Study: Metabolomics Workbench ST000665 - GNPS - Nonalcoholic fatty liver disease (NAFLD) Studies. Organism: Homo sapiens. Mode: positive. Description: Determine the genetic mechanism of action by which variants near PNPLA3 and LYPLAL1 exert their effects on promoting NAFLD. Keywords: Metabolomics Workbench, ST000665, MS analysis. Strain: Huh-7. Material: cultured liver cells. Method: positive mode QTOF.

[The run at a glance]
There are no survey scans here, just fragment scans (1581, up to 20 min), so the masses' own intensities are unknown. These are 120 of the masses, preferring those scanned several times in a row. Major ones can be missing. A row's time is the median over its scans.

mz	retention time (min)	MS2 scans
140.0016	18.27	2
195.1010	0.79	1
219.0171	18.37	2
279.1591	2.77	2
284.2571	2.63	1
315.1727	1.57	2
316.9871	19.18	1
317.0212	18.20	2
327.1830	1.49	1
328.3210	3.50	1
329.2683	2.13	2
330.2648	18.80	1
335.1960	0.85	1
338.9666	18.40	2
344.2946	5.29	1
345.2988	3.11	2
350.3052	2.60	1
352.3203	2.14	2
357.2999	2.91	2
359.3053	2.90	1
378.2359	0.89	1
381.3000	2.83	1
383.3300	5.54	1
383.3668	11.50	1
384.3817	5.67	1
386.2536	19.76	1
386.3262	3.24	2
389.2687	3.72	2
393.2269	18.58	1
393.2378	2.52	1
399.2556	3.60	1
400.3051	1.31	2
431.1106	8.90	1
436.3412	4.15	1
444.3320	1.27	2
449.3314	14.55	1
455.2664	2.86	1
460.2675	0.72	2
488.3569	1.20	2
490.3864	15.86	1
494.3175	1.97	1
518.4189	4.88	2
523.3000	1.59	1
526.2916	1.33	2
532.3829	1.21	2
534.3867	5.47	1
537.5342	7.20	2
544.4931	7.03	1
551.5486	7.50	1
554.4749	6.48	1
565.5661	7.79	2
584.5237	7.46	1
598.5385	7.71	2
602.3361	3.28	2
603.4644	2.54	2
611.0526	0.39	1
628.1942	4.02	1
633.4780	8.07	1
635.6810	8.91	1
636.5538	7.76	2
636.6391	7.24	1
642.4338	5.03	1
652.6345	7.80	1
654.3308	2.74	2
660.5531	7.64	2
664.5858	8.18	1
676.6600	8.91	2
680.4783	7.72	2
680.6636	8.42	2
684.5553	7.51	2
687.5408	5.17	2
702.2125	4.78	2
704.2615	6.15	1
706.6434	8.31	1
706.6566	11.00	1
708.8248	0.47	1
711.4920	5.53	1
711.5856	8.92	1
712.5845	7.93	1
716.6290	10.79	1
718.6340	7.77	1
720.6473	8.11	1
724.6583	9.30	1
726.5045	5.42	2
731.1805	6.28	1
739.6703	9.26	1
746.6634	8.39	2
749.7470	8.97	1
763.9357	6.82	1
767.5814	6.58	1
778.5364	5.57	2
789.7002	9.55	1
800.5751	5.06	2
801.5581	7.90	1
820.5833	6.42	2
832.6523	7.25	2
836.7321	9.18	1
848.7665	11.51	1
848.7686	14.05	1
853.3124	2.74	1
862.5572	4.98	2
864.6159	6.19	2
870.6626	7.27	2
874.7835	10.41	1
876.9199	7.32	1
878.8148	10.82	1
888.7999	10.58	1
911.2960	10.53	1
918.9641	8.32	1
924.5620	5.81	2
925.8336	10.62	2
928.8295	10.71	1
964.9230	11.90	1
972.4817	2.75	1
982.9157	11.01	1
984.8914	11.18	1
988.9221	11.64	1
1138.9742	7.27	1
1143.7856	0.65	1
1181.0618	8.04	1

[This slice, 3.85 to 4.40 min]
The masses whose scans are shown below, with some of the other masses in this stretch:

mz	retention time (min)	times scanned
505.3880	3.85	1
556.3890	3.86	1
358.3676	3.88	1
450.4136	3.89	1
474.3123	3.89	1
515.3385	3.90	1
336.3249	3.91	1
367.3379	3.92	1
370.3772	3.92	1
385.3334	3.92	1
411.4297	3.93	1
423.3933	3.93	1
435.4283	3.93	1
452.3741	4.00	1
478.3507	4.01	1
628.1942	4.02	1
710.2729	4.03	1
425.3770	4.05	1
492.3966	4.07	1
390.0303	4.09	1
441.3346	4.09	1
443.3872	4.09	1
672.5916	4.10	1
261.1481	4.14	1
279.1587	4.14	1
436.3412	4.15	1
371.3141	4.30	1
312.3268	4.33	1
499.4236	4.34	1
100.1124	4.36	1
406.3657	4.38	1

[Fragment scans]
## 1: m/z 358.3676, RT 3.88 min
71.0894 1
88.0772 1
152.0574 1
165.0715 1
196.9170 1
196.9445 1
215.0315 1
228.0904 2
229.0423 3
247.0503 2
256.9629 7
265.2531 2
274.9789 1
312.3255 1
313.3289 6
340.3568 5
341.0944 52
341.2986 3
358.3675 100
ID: Ion formula probably C22H48NO2+.

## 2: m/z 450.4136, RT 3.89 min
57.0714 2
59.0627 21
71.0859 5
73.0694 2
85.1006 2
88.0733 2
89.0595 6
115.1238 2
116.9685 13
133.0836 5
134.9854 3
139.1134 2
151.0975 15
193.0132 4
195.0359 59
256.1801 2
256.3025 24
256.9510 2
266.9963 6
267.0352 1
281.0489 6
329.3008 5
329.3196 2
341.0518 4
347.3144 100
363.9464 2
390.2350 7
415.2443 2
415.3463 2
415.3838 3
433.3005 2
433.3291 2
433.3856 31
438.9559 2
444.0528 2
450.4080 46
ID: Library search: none. No confident formula. Fragments with one fitting formula: 89.0595 C4H9O2+, 71.0859 C5H11+.

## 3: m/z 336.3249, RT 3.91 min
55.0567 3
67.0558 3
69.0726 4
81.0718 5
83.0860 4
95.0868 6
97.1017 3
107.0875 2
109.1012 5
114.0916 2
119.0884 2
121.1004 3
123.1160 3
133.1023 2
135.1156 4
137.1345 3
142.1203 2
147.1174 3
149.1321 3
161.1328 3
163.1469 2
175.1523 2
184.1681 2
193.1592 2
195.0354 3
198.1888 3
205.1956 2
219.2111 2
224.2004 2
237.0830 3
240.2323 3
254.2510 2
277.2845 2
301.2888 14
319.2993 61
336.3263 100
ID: Ion formula C22H42NO+; adduct and structure open.
Assigned peaks:
  83.0860 = C6H11+
  97.1017 = C7H13+
  109.1012 = C8H13+
  121.1004 = C9H13+
  123.1160 = C9H15+
  147.1174 = C11H15+
  149.1321 = C11H17+
  161.1328 = C12H17+
  240.2323 = C15H30NO+
  301.2888 = C22H37+
  319.2993 = C22H39O+
  336.3263 = precursor

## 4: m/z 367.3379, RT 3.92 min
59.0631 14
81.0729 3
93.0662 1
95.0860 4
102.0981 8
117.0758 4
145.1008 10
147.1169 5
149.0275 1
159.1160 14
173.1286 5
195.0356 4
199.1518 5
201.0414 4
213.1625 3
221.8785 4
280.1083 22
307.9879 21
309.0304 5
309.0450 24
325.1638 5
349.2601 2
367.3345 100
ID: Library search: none. No confident formula. Fragments with one fitting formula: 147.1169 C11H15+, 145.1008 C11H13+, 95.0860 C7H11+.

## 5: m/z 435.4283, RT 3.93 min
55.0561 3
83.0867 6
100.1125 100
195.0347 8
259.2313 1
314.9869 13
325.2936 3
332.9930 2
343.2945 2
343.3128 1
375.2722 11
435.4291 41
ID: C28H55N2O+; most likely C28H54N2O as [M+H]+. No structure assigned.
Assigned peaks:
  83.0867 = C6H11+
  100.1125 = C6H14N+
  435.4291 = precursor

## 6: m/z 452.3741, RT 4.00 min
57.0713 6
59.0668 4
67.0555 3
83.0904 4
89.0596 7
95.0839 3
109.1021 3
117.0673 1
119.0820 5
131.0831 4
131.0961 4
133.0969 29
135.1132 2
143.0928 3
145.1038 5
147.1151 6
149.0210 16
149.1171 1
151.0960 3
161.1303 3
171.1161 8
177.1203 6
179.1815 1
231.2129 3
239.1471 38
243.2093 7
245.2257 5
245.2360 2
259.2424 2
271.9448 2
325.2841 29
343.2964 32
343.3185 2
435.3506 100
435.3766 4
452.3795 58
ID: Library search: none. No confident formula. Neutral losses: NH3 to 435.3506. Fragments with one fitting formula: 133.0969 C5H13N2O2+, 89.0596 C4H9O2+.

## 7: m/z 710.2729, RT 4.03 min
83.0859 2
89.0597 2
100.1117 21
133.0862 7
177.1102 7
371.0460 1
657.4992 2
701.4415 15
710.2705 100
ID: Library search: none. No confident formula. Fragments with one fitting formula: 100.1117 C6H14N+, 89.0597 C4H9O2+, 83.0859 C6H11+.

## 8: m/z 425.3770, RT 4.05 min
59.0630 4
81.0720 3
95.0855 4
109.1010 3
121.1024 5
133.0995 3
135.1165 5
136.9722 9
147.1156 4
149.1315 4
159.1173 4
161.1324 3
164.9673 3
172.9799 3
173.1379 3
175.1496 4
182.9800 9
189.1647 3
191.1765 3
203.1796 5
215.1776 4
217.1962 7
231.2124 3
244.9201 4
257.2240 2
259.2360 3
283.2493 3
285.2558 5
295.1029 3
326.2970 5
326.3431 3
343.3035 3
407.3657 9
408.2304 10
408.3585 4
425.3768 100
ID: Ion formula C30H49O+; adduct and structure open. This ion alone may not settle the call.

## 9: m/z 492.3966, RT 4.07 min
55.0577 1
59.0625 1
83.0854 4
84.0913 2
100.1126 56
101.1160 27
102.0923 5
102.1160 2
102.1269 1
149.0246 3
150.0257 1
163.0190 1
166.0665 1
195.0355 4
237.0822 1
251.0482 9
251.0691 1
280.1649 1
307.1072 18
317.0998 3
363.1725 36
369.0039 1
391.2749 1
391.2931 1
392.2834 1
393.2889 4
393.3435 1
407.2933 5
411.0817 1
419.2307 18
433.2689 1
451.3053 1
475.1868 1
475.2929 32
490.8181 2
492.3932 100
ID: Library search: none. No confident formula. Fragments with one fitting formula: 102.0923 C5H12NO+, 100.1126 C6H14N+, 83.0854 C6H11+.

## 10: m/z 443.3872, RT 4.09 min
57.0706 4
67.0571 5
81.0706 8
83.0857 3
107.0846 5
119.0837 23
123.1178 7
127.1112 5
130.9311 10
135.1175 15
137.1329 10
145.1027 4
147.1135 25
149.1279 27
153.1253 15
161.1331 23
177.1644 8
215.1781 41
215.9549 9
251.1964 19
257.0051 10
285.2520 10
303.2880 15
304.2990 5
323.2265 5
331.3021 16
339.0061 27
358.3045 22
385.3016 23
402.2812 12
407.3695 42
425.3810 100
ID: Ion formula C30H51O2+; adduct and structure open.

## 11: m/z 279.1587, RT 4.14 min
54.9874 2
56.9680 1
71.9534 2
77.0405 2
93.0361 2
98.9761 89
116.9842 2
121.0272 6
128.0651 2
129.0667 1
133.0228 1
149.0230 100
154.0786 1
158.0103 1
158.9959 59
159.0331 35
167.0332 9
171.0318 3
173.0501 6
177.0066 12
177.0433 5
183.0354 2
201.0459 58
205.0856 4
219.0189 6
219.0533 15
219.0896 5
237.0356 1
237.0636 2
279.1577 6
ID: Ion formula probably C16H23O4+. Possibly formed in the source. Some main peaks are unassigned, so the spectrum may be mixed.

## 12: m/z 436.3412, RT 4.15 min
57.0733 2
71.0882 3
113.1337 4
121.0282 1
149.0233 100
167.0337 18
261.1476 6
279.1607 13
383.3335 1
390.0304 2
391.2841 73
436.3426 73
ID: C26H46NO4+; most likely C26H42O4 as [M+NH4]+. No structure assigned. Class: Benzene and substituted derivatives.
Assigned peaks:
  149.0233 = C8H5O3+
  167.0337 = C8H7O4+
  279.1607 = C16H23O4+
  391.2841 = C24H39O4+
  436.3426 = precursor

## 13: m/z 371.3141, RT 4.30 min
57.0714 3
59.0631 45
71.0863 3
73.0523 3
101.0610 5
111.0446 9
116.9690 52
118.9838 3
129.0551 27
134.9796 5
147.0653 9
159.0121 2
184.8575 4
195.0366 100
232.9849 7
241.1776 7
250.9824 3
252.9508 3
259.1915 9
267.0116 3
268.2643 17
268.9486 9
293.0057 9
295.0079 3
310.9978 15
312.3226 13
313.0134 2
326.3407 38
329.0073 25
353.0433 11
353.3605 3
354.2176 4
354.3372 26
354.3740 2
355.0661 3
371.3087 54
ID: Ion formula C22H43O4+; adduct and structure open. Some main peaks are unassigned, so the spectrum may be mixed.

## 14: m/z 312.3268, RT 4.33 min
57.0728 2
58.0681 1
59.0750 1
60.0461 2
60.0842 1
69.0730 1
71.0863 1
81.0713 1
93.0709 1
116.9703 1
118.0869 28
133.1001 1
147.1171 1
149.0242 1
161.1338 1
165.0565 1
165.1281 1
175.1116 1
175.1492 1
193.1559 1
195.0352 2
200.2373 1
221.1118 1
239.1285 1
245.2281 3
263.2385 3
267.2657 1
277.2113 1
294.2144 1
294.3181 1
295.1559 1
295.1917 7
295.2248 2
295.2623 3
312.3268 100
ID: Ion formula probably C20H42NO+. This spectrum alone may not be enough to confirm it.

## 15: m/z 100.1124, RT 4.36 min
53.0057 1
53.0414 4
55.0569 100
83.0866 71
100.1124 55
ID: Ion formula C6H14N+; adduct and structure open.

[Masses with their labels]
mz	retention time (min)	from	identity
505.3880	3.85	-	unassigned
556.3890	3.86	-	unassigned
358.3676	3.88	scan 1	tentatively C22H48NO2+
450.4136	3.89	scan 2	unassigned
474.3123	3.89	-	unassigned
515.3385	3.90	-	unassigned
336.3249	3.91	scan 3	C22H42NO+
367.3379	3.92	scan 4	unassigned
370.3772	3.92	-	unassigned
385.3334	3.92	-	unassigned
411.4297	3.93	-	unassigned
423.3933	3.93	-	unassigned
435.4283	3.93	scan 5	probably C28H54N2O [M+H]+
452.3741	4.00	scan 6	unassigned
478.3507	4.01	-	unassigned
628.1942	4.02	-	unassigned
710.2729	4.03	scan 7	unassigned
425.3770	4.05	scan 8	probably C30H49O+
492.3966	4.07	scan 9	unassigned
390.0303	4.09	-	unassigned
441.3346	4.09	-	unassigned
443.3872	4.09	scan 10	probably C30H51O2+
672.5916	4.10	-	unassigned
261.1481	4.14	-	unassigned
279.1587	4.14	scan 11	tentatively C16H23O4+ (the spectrum may be mixed)
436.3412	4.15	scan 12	probably C26H42O4 [M+NH4]+
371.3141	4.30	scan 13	probably C22H43O4+ (the spectrum may be mixed)
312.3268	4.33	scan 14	tentatively C20H42NO+
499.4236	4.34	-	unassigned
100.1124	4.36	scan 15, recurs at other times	probably C6H14N+ (perhaps background, or a peak's tail)
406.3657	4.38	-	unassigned